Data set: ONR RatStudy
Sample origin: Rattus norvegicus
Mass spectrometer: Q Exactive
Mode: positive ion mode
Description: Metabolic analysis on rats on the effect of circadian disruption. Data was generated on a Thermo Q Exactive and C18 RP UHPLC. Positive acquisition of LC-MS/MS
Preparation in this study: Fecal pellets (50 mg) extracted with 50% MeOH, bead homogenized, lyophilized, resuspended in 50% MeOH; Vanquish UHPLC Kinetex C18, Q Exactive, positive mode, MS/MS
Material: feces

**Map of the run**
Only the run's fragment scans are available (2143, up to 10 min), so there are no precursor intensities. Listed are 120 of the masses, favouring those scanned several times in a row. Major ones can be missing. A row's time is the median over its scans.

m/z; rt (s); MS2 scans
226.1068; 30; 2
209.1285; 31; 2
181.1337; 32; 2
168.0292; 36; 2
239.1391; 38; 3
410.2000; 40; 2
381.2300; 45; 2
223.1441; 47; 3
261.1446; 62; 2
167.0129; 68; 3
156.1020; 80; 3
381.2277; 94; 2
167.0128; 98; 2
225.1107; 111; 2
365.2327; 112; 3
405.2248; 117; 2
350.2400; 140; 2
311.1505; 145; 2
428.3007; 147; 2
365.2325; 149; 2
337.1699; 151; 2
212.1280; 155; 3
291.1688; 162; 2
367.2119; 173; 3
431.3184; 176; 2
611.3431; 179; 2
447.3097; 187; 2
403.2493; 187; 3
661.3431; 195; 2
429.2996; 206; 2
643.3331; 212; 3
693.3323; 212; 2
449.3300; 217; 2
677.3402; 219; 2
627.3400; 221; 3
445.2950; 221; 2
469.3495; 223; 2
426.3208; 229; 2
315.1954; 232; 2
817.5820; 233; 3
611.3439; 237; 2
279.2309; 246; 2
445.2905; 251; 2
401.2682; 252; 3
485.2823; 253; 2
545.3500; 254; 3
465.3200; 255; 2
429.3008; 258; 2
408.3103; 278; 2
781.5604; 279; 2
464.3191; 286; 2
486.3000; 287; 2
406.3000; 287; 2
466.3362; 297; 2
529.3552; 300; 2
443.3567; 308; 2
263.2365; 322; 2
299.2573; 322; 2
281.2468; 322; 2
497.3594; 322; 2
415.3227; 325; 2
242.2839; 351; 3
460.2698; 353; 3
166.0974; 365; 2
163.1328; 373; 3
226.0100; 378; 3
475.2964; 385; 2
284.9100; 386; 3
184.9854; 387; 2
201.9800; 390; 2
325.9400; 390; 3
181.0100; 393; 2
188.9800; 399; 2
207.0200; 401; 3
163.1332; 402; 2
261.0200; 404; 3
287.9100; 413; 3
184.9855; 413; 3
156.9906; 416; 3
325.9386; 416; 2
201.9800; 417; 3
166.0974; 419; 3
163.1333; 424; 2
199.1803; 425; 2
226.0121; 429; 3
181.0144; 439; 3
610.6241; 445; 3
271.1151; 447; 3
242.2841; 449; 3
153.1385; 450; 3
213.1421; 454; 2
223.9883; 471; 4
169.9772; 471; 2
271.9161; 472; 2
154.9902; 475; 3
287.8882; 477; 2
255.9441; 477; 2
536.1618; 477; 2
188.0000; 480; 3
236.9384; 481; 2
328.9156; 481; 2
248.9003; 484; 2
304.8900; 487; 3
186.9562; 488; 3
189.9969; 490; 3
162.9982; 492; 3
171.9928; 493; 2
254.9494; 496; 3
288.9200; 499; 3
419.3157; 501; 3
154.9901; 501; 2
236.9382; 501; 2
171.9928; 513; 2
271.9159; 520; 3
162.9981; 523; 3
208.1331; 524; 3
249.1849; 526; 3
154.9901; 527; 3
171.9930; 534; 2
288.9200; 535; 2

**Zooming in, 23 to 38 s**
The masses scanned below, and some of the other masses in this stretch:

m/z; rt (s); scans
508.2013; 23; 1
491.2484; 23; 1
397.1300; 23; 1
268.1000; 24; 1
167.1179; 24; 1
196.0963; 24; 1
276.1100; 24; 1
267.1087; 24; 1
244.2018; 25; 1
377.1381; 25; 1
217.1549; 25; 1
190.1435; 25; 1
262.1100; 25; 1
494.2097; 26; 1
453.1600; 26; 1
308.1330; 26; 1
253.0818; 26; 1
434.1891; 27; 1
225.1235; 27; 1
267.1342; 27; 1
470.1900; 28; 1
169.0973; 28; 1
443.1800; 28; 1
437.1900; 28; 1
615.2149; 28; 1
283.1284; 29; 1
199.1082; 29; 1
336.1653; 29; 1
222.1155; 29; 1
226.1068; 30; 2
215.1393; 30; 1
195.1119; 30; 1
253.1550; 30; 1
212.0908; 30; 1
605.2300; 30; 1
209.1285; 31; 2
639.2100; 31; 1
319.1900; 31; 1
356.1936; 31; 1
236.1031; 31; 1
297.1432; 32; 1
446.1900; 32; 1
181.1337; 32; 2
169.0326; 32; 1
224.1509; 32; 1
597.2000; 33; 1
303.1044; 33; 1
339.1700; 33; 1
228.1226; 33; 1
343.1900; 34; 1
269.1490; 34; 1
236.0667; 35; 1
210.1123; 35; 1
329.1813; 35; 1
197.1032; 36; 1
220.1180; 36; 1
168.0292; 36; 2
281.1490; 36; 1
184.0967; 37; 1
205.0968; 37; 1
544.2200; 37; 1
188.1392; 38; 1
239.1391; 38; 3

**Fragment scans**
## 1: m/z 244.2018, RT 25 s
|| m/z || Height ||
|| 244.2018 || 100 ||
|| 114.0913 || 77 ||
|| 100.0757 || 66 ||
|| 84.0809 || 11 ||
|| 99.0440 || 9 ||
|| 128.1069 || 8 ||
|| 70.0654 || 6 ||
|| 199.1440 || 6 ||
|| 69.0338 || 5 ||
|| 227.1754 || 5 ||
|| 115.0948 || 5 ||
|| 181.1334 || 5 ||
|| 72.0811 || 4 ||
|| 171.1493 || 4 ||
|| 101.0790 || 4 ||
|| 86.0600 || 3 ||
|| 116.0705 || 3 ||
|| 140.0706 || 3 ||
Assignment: Ion formula C12H26N3O2+; adduct and structure open. Likely class: Carboxylic acids and derivatives.
Peak formulas, by exact mass:
  m/z 244.2018 C12H26N3O2+ (precursor)
  m/z 227.1754 C12H23N2O2+ (NH3 lost)
  m/z 199.1440 C10H19N2O2+ (C2H7N lost)
  m/z 181.1334 C10H17N2O+
  m/z 171.1493 C9H19N2O+ (C3H7NO lost)
  m/z 128.1069 C7H14NO+
  m/z 116.0705 C5H10NO2+
  m/z 114.0913 C6H12NO+
  m/z 100.0757 C5H10NO+
  m/z 99.0440 C5H7O2+
  m/z 86.0600 C4H8NO+
  m/z 84.0809 C5H10N+
  m/z 72.0811 C4H10N+
  m/z 70.0654 C4H8N+
  m/z 69.0338 C4H5O+

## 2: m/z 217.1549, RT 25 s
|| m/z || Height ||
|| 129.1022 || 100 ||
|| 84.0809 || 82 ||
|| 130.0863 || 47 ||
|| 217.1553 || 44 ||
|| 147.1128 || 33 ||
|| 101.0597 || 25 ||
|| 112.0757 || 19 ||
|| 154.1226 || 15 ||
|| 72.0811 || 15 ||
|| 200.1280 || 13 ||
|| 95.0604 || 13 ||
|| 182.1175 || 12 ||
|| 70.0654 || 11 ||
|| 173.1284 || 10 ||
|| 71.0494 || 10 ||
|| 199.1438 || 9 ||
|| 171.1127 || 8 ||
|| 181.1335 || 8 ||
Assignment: [M+H]+ of C10H20N2O3; a weak lead is Lys-C4:0, CCCC(=O)NC(CCCCN)C(=O)O or something close to it.
Peak formulas, by exact mass:
  m/z 217.1553 C10H21N2O3+ (precursor)
  m/z 200.1280 C10H18NO3+ (NH3 lost)
  m/z 199.1438 C10H19N2O2+ (H2O lost)
  m/z 182.1175 C10H16NO2+ (H2O + NH3 lost)
  m/z 181.1335 C10H17N2O+ (2 H2O lost)
  m/z 173.1284 C8H17N2O2+ (C2H4O lost)
  m/z 171.1127 C8H15N2O2+ (C2H6O lost)
  m/z 154.1226 C9H16NO+ (CH5NO2 lost)
  m/z 147.1128 C6H15N2O2+ (C4H6O lost)
  m/z 130.0863 C6H12NO2+ (C4H9NO lost)
  m/z 129.1022 C6H13N2O+ (C4H8O2 lost)
  m/z 112.0757 C6H10NO+
  m/z 101.0597 C5H9O2+
  m/z 95.0604 C5H7N2+
  m/z 84.0809 C5H10N+
  m/z 72.0811 C4H10N+
  m/z 71.0494 C4H7O+
  m/z 70.0654 C4H8N+

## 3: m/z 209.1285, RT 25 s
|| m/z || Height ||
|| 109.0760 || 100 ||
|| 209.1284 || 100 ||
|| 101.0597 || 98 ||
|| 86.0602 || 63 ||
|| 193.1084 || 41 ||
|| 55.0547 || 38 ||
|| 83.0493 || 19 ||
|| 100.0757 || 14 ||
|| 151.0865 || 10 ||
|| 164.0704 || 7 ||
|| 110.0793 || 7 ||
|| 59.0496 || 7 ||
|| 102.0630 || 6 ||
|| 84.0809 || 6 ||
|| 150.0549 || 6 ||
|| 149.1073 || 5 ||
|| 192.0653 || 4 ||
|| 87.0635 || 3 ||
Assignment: Ion formula C11H17N2O2+; adduct and structure open.
Peak formulas, by exact mass:
  m/z 209.1284 C11H17N2O2+ (precursor)
  m/z 193.1084 C11H15NO2+•
  m/z 164.0704 C9H10NO2+ (C2H7N lost)
  m/z 151.0865 C8H11N2O+ (C3H6O lost)
  m/z 150.0549 C8H8NO2+ (C3H9N lost)
  m/z 149.1073 C9H13N2+ (C2H4O2 lost)
  m/z 109.0760 C6H9N2+
  m/z 101.0597 C5H9O2+
  m/z 100.0757 C5H10NO+
  m/z 86.0602 C4H8NO+
  m/z 84.0809 C5H10N+
  m/z 83.0493 C5H7O+
  m/z 59.0496 C3H7O+
  m/z 55.0547 C4H7+

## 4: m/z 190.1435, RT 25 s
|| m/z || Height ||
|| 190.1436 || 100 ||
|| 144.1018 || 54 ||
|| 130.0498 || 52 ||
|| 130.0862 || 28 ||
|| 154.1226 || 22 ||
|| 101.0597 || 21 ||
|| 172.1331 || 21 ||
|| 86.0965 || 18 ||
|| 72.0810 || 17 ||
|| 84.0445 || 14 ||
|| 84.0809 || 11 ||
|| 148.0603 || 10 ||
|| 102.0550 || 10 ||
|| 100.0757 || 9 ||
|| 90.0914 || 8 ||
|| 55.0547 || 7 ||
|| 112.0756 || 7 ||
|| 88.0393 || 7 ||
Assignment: Ion C9H20NO3+, likely [M+H]+ of C9H19NO3; structure open.
Peak formulas, by exact mass:
  m/z 190.1436 C9H20NO3+ (precursor)
  m/z 172.1331 C9H18NO2+ (H2O lost)
  m/z 154.1226 C9H16NO+ (2 H2O lost)
  m/z 144.1018 C7H14NO2+ (C2H6O lost)
  m/z 130.0862 C6H12NO2+ (C3H8O lost)
  m/z 112.0756 C6H10NO+
  m/z 102.0550 C4H8NO2+ (C5H12O lost)
  m/z 101.0597 C5H9O2+ (C4H11NO lost)
  m/z 100.0757 C5H10NO+ (C4H10O2 lost)
  m/z 90.0914 C4H12NO+
  m/z 88.0393 C3H6NO2+
  m/z 86.0965 C5H12N+
  m/z 84.0809 C5H10N+
  m/z 84.0445 C4H6NO+
  m/z 72.0810 C4H10N+
  m/z 55.0547 C4H7+

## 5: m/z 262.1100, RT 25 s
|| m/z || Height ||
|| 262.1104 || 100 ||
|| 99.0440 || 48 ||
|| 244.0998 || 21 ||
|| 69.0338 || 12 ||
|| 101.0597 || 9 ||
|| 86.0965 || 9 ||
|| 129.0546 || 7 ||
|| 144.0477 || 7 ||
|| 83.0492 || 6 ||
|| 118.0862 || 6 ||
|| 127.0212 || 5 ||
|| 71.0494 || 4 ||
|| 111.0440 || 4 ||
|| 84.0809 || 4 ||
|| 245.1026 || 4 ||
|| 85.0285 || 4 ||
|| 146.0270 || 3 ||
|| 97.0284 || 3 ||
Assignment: Best ion formula, uncertain: C11H20NO4S+.
Peak formulas, by exact mass:
  m/z 262.1104 C11H20NO4S+ (precursor)
  m/z 244.0998 C11H18NO3S+ (H2O lost)
  m/z 146.0270 C5H8NO2S+
  m/z 144.0477 C6H10NOS+
  m/z 129.0546 C6H9O3+
  m/z 127.0212 C6H7OS+
  m/z 118.0862 C5H12NO2+
  m/z 111.0440 C6H7O2+
  m/z 101.0597 C5H9O2+
  m/z 99.0440 C5H7O2+
  m/z 97.0284 C5H5O2+
  m/z 86.0965 C5H12N+
  m/z 85.0285 C4H5O2+
  m/z 84.0809 C5H10N+
  m/z 83.0492 C5H7O+
  m/z 71.0494 C4H7O+
  m/z 69.0338 C4H5O+

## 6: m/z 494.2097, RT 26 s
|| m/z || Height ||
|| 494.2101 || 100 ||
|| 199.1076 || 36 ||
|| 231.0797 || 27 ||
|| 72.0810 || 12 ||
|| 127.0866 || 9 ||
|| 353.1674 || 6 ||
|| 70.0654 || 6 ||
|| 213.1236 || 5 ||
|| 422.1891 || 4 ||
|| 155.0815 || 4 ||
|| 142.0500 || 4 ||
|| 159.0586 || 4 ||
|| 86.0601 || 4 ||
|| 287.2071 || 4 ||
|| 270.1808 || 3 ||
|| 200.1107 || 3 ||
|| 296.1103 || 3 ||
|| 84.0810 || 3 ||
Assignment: Fragments with one fitting formula: 142.0500 C6H8NO3+, 86.0601 C4H8NO+, 84.0810 C5H10N+, 72.0810 C4H10N+, 70.0654 C4H8N+. Commonly read as 70.0654 (proline immonium), though other structures fit. Candidate ion formulas, none certain: C27H32N3O4S+ 0.16. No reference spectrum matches.

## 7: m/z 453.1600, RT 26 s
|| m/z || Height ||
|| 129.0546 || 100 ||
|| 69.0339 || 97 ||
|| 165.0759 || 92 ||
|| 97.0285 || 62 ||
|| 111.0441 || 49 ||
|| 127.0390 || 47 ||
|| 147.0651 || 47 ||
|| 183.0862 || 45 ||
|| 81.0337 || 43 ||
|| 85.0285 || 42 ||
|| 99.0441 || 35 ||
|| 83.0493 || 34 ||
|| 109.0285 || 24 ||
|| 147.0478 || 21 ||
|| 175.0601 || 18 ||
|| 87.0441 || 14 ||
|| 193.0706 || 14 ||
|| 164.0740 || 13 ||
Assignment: Ion formula C18H29O13+; adduct and structure open.
Peak formulas, by exact mass:
  m/z 193.0706 C7H13O6+
  m/z 183.0862 C6H15O6+
  m/z 175.0601 C7H11O5+
  m/z 165.0759 C6H13O5+
  m/z 147.0651 C6H11O4+
  m/z 129.0546 C6H9O3+
  m/z 127.0390 C6H7O3+
  m/z 111.0441 C6H7O2+
  m/z 109.0285 C6H5O2+
  m/z 99.0441 C5H7O2+
  m/z 97.0285 C5H5O2+
  m/z 87.0441 C4H7O2+
  m/z 85.0285 C4H5O2+
  m/z 83.0493 C5H7O+
  m/z 81.0337 C5H5O+
  m/z 69.0339 C4H5O+

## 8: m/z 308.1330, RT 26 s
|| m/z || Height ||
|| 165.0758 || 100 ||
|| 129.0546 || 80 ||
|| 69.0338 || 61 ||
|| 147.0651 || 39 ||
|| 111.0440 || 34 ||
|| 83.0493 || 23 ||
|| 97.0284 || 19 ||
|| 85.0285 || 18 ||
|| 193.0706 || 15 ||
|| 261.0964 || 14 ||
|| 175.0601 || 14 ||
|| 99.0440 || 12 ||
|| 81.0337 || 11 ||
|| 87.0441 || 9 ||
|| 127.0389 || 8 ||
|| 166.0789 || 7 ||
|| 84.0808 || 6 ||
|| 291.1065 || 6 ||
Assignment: Ion C12H22NO8+, likely [M+NH4]+ of C12H18O8; structure open.
Peak formulas, by exact mass:
  m/z 291.1065 C12H19O8+ (NH3 lost)
  m/z 261.0964 C11H17O7+ (CH5NO lost)
  m/z 193.0706 C7H13O6+
  m/z 175.0601 C7H11O5+
  m/z 165.0758 C6H13O5+
  m/z 147.0651 C6H11O4+
  m/z 129.0546 C6H9O3+
  m/z 127.0389 C6H7O3+
  m/z 111.0440 C6H7O2+
  m/z 99.0440 C5H7O2+
  m/z 97.0284 C5H5O2+
  m/z 87.0441 C4H7O2+
  m/z 85.0285 C4H5O2+
  m/z 83.0493 C5H7O+
  m/z 81.0337 C5H5O+
  m/z 69.0338 C4H5O+

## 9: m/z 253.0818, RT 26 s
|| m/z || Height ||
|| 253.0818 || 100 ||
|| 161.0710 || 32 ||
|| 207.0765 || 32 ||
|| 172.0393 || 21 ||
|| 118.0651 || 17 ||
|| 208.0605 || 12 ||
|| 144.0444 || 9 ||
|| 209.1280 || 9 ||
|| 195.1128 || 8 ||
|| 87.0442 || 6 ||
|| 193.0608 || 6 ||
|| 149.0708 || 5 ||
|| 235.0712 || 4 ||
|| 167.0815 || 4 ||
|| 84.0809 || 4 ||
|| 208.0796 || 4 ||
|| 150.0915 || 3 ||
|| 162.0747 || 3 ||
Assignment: Ion C11H13N2O5+, likely [M+H]+ of C11H12N2O5; structure open.
Peak formulas, by exact mass:
  m/z 253.0818 C11H13N2O5+ (precursor)
  m/z 235.0712 C11H11N2O4+ (H2O lost)
  m/z 208.0605 C10H10NO4+ (CH3NO lost)
  m/z 207.0765 C10H11N2O3+ (CH2O2 lost)
  m/z 193.0608 C9H9N2O3+ (C2H4O2 lost)
  m/z 172.0393 C10H6NO2+
  m/z 167.0815 C8H11N2O2+ (C3H2O3 lost)
  m/z 161.0710 C9H9N2O+ (C2H4O4 lost)
  m/z 150.0915 C9H12NO+
  m/z 149.0708 C8H9N2O+
  m/z 144.0444 C9H6NO+
  m/z 118.0651 C8H8N+
  m/z 87.0442 C4H7O2+
  m/z 84.0809 C5H10N+

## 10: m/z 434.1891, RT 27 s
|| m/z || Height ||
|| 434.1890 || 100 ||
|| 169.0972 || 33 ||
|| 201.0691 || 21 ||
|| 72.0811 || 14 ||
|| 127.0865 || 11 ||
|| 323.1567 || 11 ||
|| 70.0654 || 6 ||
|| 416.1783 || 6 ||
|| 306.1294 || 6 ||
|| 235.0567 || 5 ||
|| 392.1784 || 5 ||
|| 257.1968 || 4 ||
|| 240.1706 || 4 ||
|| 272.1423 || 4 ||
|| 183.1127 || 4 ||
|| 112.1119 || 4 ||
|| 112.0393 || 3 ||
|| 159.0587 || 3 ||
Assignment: Ion C17H32N5O4S2+, likely [M+H]+ of C17H31N5O4S2; structure open.
Peak formulas, by exact mass:
  m/z 434.1890 C17H32N5O4S2+ (precursor)
  m/z 416.1783 C17H30N5O3S2+ (H2O lost)
  m/z 392.1784 C15H30N5O3S2+ (C2H2O lost)
  m/z 323.1567 C12H27N4O2S2+
  m/z 306.1294 C12H24N3O2S2+
  m/z 272.1423 C12H22N3O2S+
  m/z 257.1968 C12H25N4O2+
  m/z 240.1706 C12H22N3O2+
  m/z 183.1127 C9H15N2O2+
  m/z 169.0972 C8H13N2O2+
  m/z 159.0587 C6H11N2OS+
  m/z 127.0865 C6H11N2O+
  m/z 112.1119 C7H14N+
  m/z 112.0393 C5H6NO2+
  m/z 72.0811 C4H10N+
  m/z 70.0654 C4H8N+

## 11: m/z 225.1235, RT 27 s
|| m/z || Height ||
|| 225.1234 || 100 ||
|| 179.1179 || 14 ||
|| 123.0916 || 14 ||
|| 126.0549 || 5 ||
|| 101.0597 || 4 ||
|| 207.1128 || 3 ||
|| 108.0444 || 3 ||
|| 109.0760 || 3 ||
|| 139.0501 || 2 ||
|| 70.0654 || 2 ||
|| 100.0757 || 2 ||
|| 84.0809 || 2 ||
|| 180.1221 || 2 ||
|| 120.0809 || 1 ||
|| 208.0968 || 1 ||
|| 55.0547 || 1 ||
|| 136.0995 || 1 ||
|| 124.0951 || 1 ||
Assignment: Ion formula C11H17N2O3+; adduct and structure open.
Peak formulas, by exact mass:
  m/z 225.1234 C11H17N2O3+ (precursor)
  m/z 208.0968 C11H14NO3+ (NH3 lost)
  m/z 207.1128 C11H15N2O2+ (H2O lost)
  m/z 179.1179 C10H15N2O+ (CH2O2 lost)
  m/z 139.0501 C6H7N2O2+ (C5H10O lost)
  m/z 126.0549 C6H8NO2+ (C5H9NO lost)
  m/z 123.0916 C7H11N2+
  m/z 120.0809 C8H10N+
  m/z 109.0760 C6H9N2+
  m/z 108.0444 C6H6NO+
  m/z 101.0597 C5H9O2+
  m/z 100.0757 C5H10NO+
  m/z 84.0809 C5H10N+
  m/z 70.0654 C4H8N+
  m/z 55.0547 C4H7+

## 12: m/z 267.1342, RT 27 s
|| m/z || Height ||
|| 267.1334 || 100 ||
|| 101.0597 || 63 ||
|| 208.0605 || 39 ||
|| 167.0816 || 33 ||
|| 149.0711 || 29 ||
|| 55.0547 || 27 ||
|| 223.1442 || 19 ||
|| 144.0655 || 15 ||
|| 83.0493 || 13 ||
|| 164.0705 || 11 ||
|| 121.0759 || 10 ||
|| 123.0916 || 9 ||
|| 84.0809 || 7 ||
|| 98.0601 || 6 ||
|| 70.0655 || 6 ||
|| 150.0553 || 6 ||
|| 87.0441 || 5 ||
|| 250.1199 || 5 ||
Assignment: Best ion formula, uncertain: C13H19N2O4+. This ion alone may not settle the call.
Peak formulas, by exact mass:
  m/z 267.1334 C13H19N2O4+ (precursor)
  m/z 223.1442 C12H19N2O2+ (CO2 lost)
  m/z 208.0605 C10H10NO4+ (C3H9N lost)
  m/z 167.0816 C8H11N2O2+
  m/z 164.0705 C9H10NO2+
  m/z 150.0553 C8H8NO2+
  m/z 149.0711 C8H9N2O+
  m/z 144.0655 C6H10NO3+
  m/z 123.0916 C7H11N2+
  m/z 121.0759 C7H9N2+
  m/z 101.0597 C5H9O2+
  m/z 98.0601 C5H8NO+
  m/z 87.0441 C4H7O2+
  m/z 84.0809 C5H10N+
  m/z 83.0493 C5H7O+
  m/z 70.0655 C4H8N+
  m/z 55.0547 C4H7+

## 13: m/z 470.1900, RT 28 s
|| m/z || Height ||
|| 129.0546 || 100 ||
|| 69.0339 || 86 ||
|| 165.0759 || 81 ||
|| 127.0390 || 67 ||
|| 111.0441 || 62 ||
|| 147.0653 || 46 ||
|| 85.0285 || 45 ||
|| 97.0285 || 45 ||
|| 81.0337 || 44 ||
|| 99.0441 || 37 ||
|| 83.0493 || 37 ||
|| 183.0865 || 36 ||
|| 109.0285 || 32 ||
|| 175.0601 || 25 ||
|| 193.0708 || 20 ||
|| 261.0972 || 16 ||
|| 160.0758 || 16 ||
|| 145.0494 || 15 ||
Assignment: Fragments with one fitting formula: 85.0285 C4H5O2+, 69.0339 C4H5O+. No formula scored well. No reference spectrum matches.

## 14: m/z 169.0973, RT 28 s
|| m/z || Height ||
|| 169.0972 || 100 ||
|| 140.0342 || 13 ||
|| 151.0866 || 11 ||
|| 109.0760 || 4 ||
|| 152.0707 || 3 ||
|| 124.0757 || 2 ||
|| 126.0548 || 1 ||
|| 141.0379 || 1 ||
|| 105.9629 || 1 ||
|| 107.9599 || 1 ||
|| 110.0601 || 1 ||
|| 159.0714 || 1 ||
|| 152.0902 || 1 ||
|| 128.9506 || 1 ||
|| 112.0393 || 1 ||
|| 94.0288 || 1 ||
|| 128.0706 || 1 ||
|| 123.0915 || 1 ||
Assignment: Ion C8H13N2O2+, likely [M+H]+ of C8H12N2O2; structure open.
Peak formulas, by exact mass:
  m/z 169.0972 C8H13N2O2+ (precursor)
  m/z 152.0707 C8H10NO2+ (NH3 lost)
  m/z 151.0866 C8H11N2O+ (H2O lost)
  m/z 128.0706 C6H10NO2+ (C2H3N lost)
  m/z 126.0548 C6H8NO2+ (C2H5N lost)
  m/z 124.0757 C7H10NO+ (CH3NO lost)
  m/z 123.0915 C7H11N2+ (CH2O2 lost)
  m/z 112.0393 C5H6NO2+ (C3H7N lost)
  m/z 110.0601 C6H8NO+ (C2H5NO lost)
  m/z 109.0760 C6H9N2+ (C2H4O2 lost)
  m/z 94.0288 C5H4NO+ (C3H9NO lost)

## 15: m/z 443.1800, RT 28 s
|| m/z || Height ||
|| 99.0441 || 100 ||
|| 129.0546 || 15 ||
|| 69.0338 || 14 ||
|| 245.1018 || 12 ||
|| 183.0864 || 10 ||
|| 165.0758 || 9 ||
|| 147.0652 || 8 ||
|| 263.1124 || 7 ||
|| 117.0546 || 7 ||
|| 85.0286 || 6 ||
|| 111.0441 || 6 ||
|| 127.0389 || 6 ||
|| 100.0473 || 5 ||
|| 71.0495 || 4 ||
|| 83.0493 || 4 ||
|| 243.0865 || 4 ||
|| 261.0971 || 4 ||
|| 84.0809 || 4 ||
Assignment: Fragments with one fitting formula: 117.0546 C5H9O3+, 85.0286 C4H5O2+, 69.0338 C4H5O+. Candidate ion formulas, none certain: C23H27N2O7+ 0.09. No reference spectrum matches.

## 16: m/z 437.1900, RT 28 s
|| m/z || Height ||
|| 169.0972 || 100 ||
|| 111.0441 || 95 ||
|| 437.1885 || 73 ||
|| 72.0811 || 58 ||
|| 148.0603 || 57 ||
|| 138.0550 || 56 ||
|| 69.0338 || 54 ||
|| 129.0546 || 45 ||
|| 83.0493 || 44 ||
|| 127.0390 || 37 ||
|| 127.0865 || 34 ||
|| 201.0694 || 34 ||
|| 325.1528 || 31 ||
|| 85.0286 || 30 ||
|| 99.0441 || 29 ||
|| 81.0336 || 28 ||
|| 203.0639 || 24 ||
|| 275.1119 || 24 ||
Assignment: Fragments with one fitting formula: 85.0286 C4H5O2+, 72.0811 C4H10N+, 69.0338 C4H5O+. No formula scored well. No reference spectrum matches.

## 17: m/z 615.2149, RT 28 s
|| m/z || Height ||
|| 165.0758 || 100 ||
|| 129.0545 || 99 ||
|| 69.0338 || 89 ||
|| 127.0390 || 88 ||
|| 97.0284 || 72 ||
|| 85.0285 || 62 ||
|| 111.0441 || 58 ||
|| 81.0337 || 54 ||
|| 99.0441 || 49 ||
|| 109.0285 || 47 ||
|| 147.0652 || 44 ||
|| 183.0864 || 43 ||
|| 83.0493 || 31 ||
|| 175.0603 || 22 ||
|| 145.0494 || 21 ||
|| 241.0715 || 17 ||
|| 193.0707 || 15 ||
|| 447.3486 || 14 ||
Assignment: Fragments with one fitting formula: 85.0285 C4H5O2+, 69.0338 C4H5O+. Candidate ion formulas, none certain: C24H39O18+ 0.31. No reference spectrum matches.

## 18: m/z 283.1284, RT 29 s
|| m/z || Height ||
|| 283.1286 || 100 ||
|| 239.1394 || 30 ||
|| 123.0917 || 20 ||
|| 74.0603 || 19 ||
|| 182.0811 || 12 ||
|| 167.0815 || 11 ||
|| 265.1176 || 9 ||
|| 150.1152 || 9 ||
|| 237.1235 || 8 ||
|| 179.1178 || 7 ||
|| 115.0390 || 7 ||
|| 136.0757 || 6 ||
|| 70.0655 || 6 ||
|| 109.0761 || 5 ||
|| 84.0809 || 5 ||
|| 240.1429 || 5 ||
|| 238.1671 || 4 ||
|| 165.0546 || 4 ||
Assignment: [M+H]+ of C13H18N2O5; probably Thr-Tyr, CC(O)C(N)C(=O)NC(Cc1ccc(O)cc1)C(=O)O or a near isomer. Likely class: Carboxylic acids and derivatives.
Peak formulas, by exact mass:
  m/z 283.1286 C13H19N2O5+ (precursor)
  m/z 265.1176 C13H17N2O4+ (H2O lost)
  m/z 239.1394 C12H19N2O3+ (CO2 lost)
  m/z 237.1235 C12H17N2O3+ (CH2O2 lost)
  m/z 182.0811 C9H12NO3+
  m/z 179.1178 C10H15N2O+
  m/z 167.0815 C8H11N2O2+
  m/z 165.0546 C9H9O3+
  m/z 150.1152 C9H14N2+•
  m/z 136.0757 C8H10NO+
  m/z 123.0917 C7H11N2+
  m/z 115.0390 C5H7O3+
  m/z 109.0761 C6H9N2+
  m/z 84.0809 C5H10N+
  m/z 74.0603 C3H8NO+
  m/z 70.0655 C4H8N+

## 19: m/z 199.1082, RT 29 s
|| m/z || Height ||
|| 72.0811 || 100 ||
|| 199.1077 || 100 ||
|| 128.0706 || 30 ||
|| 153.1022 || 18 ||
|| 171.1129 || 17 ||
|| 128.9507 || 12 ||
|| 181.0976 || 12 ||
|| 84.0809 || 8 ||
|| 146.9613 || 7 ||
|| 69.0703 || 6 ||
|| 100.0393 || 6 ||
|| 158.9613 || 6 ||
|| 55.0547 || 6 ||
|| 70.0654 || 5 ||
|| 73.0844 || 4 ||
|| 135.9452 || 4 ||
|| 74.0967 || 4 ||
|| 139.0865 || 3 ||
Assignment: Ion formula C9H15N2O3+; adduct and structure open. Likely class: Carboxylic acids and derivatives.
Peak formulas, by exact mass:
  m/z 199.1077 C9H15N2O3+ (precursor)
  m/z 181.0976 C9H13N2O2+ (H2O lost)
  m/z 171.1129 C8H15N2O2+ (CO lost)
  m/z 153.1022 C8H13N2O+ (CH2O2 lost)
  m/z 128.0706 C6H10NO2+ (C3H5NO lost)
  m/z 100.0393 C4H6NO2+ (C5H9NO lost)
  m/z 84.0809 C5H10N+
  m/z 72.0811 C4H10N+
  m/z 70.0654 C4H8N+
  m/z 69.0703 C5H9+
  m/z 55.0547 C4H7+

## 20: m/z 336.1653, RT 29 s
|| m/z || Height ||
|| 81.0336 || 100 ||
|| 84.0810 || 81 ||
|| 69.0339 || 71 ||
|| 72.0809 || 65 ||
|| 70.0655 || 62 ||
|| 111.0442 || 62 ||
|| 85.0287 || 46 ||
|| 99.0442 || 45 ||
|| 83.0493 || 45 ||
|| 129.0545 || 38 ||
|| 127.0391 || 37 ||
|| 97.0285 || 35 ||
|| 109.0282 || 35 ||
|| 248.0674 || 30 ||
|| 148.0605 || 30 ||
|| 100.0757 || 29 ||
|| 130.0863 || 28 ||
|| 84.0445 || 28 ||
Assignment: Best ion formula, uncertain: C13H23N5NaO4+. This ion alone may not settle the call.
Peak formulas, by exact mass:
  m/z 148.0605 C5H10NO4+
  m/z 130.0863 C6H12NO2+
  m/z 129.0545 C6H9O3+
  m/z 127.0391 C6H7O3+
  m/z 111.0442 C6H7O2+
  m/z 109.0282 C6H5O2+
  m/z 100.0757 C5H10NO+
  m/z 99.0442 C5H7O2+
  m/z 97.0285 C5H5O2+
  m/z 85.0287 C4H5O2+
  m/z 84.0810 C5H10N+
  m/z 84.0445 C4H6NO+
  m/z 83.0493 C5H7O+
  m/z 81.0336 C5H5O+
  m/z 72.0809 C4H10N+
  m/z 70.0655 C4H8N+
  m/z 69.0339 C4H5O+

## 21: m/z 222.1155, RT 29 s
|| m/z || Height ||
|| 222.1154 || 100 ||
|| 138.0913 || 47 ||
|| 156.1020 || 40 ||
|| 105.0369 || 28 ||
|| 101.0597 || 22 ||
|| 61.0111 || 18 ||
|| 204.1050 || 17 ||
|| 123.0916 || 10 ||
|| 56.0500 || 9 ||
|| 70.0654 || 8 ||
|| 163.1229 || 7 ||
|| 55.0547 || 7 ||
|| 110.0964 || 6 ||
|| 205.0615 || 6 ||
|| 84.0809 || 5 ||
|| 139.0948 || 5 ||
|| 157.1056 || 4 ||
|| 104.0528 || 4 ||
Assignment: Ion C9H20NO3S+, likely [M+H]+ of C9H19NO3S; structure open.
Peak formulas, by exact mass:
  m/z 222.1154 C9H20NO3S+ (precursor)
  m/z 204.1050 C9H18NO2S+ (H2O lost)
  m/z 156.1020 C8H14NO2+
  m/z 138.0913 C8H12NO+
  m/z 110.0964 C7H12N+
  m/z 105.0369 C4H9OS+
  m/z 104.0528 C4H10NS+
  m/z 101.0597 C5H9O2+
  m/z 84.0809 C5H10N+
  m/z 70.0654 C4H8N+
  m/z 61.0111 C2H5S+
  m/z 56.0500 C3H6N+
  m/z 55.0547 C4H7+

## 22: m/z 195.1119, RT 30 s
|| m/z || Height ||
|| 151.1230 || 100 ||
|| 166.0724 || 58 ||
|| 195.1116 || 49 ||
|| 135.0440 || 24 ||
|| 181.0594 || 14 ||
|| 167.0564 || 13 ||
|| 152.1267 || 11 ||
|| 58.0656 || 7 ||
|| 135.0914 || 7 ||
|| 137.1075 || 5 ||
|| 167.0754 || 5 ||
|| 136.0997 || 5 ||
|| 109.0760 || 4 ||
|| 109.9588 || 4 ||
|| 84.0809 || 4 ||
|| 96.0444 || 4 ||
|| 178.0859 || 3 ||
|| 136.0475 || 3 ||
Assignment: Ion C10H15N2O2+, likely [M+H]+ of C10H14N2O2; structure open. This scan alone may not settle the call.
Peak formulas, by exact mass:
  m/z 195.1116 C10H15N2O2+ (precursor)
  m/z 151.1230 C9H15N2+ (CO2 lost)
  m/z 137.1075 C8H13N2+ (C2H2O2 lost)
  m/z 135.0914 C8H11N2+ (C2H4O2 lost)
  m/z 135.0440 C8H7O2+ (C2H8N2 lost)
  m/z 109.0760 C6H9N2+ (C4H6O2 lost)
  m/z 58.0656 C3H8N+

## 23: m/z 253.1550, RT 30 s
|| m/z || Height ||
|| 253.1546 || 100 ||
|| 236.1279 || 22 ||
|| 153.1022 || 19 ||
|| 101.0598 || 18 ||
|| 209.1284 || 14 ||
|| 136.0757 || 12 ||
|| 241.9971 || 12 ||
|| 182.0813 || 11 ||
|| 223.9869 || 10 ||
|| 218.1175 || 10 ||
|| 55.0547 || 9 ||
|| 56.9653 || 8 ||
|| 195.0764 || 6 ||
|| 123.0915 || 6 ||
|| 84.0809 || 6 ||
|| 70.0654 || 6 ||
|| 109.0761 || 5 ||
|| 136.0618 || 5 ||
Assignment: Tentatively NCCCCNC(Cc1ccc(O)cc1)C(=O)O (C13H20N2O3, [M+H]+).
Candidates for C13H20N2O3 [M+H]+, with the chance of each:
  NCCCCNC(Cc1ccc(O)cc1)C(=O)O: 0.67
  none of these: 0.33
Peak formulas, by exact mass:
  m/z 253.1546 C13H21N2O3+ (precursor)
  m/z 236.1279 C13H18NO3+ (NH3 lost)
  m/z 218.1175 C13H16NO2+ (H2O + NH3 lost)
  m/z 209.1284 C11H17N2O2+ (C2H4O lost)
  m/z 195.0764 C9H11N2O3+ (C4H10 lost)
  m/z 182.0813 C9H12NO3+ (C4H9N lost)
  m/z 153.1022 C8H13N2O+
  m/z 136.0757 C8H10NO+
  m/z 123.0915 C7H11N2+
  m/z 109.0761 C6H9N2+
  m/z 101.0598 C5H9O2+
  m/z 84.0809 C5H10N+
  m/z 70.0654 C4H8N+
  m/z 55.0547 C4H7+

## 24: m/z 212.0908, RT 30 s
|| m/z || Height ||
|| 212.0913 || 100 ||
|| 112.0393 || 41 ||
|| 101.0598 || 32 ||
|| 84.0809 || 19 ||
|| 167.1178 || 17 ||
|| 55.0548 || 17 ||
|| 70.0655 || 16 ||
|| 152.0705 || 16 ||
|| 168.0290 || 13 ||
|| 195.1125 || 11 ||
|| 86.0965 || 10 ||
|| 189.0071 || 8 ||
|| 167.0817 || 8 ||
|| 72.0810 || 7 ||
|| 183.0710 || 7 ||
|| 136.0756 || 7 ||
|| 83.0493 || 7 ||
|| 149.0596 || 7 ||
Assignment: Ion C10H14NO4+, likely [M+H]+ of C10H13NO4; structure open.
Peak formulas, by exact mass:
  m/z 212.0913 C10H14NO4+ (precursor)
  m/z 168.0290 C7H6NO4+ (C3H8 lost)
  m/z 152.0705 C8H10NO2+ (C2H4O2 lost)
  m/z 149.0596 C9H9O2+ (CH5NO2 lost)
  m/z 136.0756 C8H10NO+ (C2H4O3 lost)
  m/z 112.0393 C5H6NO2+
  m/z 101.0598 C5H9O2+
  m/z 84.0809 C5H10N+
  m/z 83.0493 C5H7O+
  m/z 72.0810 C4H10N+
  m/z 70.0655 C4H8N+
  m/z 55.0548 C4H7+

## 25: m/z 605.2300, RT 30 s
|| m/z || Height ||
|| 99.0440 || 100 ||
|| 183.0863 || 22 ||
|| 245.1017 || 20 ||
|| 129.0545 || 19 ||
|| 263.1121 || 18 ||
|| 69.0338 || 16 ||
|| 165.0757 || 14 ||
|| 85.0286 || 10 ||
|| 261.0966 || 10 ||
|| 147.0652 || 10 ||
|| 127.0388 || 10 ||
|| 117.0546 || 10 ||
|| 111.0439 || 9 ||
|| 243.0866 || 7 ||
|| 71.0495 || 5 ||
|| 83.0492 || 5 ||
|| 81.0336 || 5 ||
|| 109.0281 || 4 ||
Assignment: Fragments with one fitting formula: 117.0546 C5H9O3+, 85.0286 C4H5O2+, 69.0338 C4H5O+. Candidate ion formulas, none certain: C23H41O18+ 0.33. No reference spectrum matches.

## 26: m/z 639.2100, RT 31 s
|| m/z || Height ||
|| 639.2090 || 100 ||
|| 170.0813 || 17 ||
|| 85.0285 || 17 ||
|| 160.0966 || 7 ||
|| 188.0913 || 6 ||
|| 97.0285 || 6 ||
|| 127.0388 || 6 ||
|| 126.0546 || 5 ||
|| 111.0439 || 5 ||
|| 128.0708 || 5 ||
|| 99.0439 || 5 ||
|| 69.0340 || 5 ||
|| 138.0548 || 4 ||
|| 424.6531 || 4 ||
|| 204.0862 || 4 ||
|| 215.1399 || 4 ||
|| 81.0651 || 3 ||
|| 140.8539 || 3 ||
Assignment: Fragments with one fitting formula: 85.0285 C4H5O2+, 69.0340 C4H5O+. No formula scored well. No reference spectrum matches.

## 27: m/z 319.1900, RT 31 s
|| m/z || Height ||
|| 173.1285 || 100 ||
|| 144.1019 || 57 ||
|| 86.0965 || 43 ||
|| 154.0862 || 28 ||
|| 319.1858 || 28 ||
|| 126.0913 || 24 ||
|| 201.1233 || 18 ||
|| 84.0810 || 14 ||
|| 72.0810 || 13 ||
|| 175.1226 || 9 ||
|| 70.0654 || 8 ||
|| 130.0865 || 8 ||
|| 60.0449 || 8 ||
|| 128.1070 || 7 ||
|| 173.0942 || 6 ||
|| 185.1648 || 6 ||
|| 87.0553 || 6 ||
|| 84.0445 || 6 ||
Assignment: Fragments with one fitting formula: 87.0553 C3H7N2O+, 86.0965 C5H12N+, 84.0810 C5H10N+, 84.0445 C4H6NO+, 72.0810 C4H10N+, 70.0654 C4H8N+, 60.0449 C2H6NO+. Commonly read as 86.0965 (leucine or isoleucine immonium), though other structures fit. No formula scored well. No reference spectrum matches.

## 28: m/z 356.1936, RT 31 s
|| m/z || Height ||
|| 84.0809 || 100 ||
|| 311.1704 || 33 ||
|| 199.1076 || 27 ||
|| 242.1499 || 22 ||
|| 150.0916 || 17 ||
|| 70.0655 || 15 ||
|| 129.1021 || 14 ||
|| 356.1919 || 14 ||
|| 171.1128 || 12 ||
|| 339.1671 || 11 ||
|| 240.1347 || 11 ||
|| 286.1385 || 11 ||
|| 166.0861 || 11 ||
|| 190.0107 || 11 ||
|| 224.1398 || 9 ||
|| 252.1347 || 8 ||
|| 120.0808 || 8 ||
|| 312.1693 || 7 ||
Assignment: Best ion formula, uncertain: C15H26N5O5+. This scan alone may not settle the call.
Peak formulas, by exact mass:
  m/z 356.1919 C15H26N5O5+ (precursor)
  m/z 339.1671 C15H23N4O5+ (NH3 lost)
  m/z 311.1704 C14H23N4O4+ (CH3NO lost)
  m/z 286.1385 C12H20N3O5+ (C3H6N2 lost)
  m/z 252.1347 C12H18N3O3+
  m/z 242.1499 C11H20N3O3+
  m/z 240.1347 C11H18N3O3+
  m/z 224.1398 C11H18N3O2+
  m/z 199.1076 C9H15N2O3+
  m/z 171.1128 C8H15N2O2+
  m/z 166.0861 C9H12NO2+
  m/z 150.0916 C9H12NO+
  m/z 129.1021 C6H13N2O+
  m/z 120.0808 C8H10N+
  m/z 84.0809 C5H10N+
  m/z 70.0655 C4H8N+

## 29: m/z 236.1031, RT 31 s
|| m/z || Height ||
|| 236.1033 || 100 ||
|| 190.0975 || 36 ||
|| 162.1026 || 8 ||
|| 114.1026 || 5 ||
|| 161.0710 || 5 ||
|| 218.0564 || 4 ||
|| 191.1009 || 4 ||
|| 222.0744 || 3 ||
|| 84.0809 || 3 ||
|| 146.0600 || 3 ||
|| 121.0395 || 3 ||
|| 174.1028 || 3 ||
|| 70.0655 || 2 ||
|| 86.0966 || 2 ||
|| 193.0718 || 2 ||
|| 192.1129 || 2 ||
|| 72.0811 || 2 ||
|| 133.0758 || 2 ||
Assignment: Ion C11H14N3O3+, likely [M+H]+ of C11H13N3O3; structure open.
Peak formulas, by exact mass:
  m/z 236.1033 C11H14N3O3+ (precursor)
  m/z 192.1129 C10H14N3O+ (CO2 lost)
  m/z 190.0975 C10H12N3O+ (CH2O2 lost)
  m/z 174.1028 C10H12N3+ (CH2O3 lost)
  m/z 162.1026 C9H12N3+ (C2H2O3 lost)
  m/z 161.0710 C9H9N2O+ (C2H5NO2 lost)
  m/z 146.0600 C9H8NO+ (C2H6N2O2 lost)
  m/z 133.0758 C8H9N2+
  m/z 121.0395 C6H5N2O+
  m/z 84.0809 C5H10N+
  m/z 72.0811 C4H10N+
  m/z 70.0655 C4H8N+

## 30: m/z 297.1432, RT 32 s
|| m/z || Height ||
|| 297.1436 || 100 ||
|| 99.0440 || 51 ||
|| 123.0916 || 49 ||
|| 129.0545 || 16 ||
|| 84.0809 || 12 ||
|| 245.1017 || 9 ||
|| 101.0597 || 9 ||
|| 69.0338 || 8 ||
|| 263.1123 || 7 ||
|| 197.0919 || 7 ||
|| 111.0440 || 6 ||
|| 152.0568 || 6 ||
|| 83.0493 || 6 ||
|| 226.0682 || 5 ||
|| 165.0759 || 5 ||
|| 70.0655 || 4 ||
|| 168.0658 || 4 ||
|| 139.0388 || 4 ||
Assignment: Best ion formula, uncertain: C14H21N2O5+. This scan alone may not settle the call.
Peak formulas, by exact mass:
  m/z 297.1436 C14H21N2O5+ (precursor)
  m/z 197.0919 C9H13N2O3+
  m/z 168.0658 C8H10NO3+
  m/z 165.0759 C6H13O5+
  m/z 139.0388 C7H7O3+
  m/z 129.0545 C6H9O3+
  m/z 123.0916 C7H11N2+
  m/z 111.0440 C6H7O2+
  m/z 101.0597 C5H9O2+
  m/z 99.0440 C5H7O2+
  m/z 84.0809 C5H10N+
  m/z 83.0493 C5H7O+
  m/z 70.0655 C4H8N+
  m/z 69.0338 C4H5O+

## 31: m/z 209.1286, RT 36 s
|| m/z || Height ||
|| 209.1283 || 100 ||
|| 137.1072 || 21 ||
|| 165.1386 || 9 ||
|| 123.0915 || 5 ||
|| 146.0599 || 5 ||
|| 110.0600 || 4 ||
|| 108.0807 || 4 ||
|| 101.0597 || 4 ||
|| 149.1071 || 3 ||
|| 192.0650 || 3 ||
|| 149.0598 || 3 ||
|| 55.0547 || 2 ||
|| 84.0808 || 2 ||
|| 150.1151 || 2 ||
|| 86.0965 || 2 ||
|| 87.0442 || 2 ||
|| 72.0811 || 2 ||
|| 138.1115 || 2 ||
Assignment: Best ion formula, uncertain: C11H17N2O2+.
Peak formulas, by exact mass:
  m/z 209.1283 C11H17N2O2+ (precursor)
  m/z 165.1386 C10H17N2+ (CO2 lost)
  m/z 149.1071 C9H13N2+ (C2H4O2 lost)
  m/z 149.0598 C9H9O2+ (C2H8N2 lost)
  m/z 146.0599 C9H8NO+
  m/z 137.1072 C8H13N2+ (C3H4O2 lost)
  m/z 123.0915 C7H11N2+ (C4H6O2 lost)
  m/z 110.0600 C6H8NO+ (C5H9NO lost)
  m/z 108.0807 C7H10N+
  m/z 101.0597 C5H9O2+
  m/z 87.0442 C4H7O2+
  m/z 86.0965 C5H12N+
  m/z 84.0808 C5H10N+
  m/z 72.0811 C4H10N+
  m/z 55.0547 C4H7+

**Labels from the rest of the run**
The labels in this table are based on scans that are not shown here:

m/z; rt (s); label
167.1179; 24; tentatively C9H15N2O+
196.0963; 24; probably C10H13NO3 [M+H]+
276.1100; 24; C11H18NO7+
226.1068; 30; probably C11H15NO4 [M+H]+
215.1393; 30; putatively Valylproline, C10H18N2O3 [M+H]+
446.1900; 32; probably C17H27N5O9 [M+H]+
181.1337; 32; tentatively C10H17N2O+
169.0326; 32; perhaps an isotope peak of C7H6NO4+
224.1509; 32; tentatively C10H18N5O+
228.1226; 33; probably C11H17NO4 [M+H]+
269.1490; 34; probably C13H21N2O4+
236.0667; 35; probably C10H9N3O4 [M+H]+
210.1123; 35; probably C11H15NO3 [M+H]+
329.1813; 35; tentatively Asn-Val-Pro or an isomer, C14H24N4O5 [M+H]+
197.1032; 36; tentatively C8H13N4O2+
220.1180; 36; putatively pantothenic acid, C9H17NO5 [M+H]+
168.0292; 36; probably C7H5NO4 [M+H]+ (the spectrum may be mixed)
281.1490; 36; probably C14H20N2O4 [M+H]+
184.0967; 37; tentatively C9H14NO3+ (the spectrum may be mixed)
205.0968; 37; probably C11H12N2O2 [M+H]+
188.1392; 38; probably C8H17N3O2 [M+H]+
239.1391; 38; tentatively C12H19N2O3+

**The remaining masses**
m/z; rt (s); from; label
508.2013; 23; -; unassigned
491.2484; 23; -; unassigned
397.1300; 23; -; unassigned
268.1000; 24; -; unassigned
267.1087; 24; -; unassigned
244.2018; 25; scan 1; C12H26N3O2+
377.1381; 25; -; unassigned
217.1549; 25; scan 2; tentatively Lys-C4:0 or an isomer, C10H20N2O3 [M+H]+
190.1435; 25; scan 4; probably C9H19NO3 [M+H]+
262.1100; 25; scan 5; tentatively C11H20NO4S+
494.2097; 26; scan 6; unassigned
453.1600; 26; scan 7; C18H29O13+
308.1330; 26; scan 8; probably C12H18O8 [M+NH4]+
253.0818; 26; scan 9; probably C11H12N2O5 [M+H]+
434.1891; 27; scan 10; probably C17H31N5O4S2 [M+H]+
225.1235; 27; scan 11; C11H17N2O3+
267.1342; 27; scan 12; tentatively C13H19N2O4+
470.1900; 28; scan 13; unassigned
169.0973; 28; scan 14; probably C8H12N2O2 [M+H]+
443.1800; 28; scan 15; unassigned
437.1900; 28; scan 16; unassigned
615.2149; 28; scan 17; unassigned
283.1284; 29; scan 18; likely Thr-Tyr or an isomer, C13H18N2O5 [M+H]+
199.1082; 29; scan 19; C9H15N2O3+
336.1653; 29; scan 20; tentatively C13H23N5NaO4+
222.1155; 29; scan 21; probably C9H19NO3S [M+H]+
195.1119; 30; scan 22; probably C10H14N2O2 [M+H]+
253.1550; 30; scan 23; tentatively NCCCCNC(Cc1ccc(O)cc1)C(=O)O, C13H20N2O3 [M+H]+
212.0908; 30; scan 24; probably C10H13NO4 [M+H]+
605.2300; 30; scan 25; unassigned
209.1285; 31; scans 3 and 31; C11H17N2O2+
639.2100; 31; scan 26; unassigned
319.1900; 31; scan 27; unassigned
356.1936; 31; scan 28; tentatively C15H26N5O5+
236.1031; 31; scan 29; probably C11H13N3O3 [M+H]+
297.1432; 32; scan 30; tentatively C14H21N2O5+
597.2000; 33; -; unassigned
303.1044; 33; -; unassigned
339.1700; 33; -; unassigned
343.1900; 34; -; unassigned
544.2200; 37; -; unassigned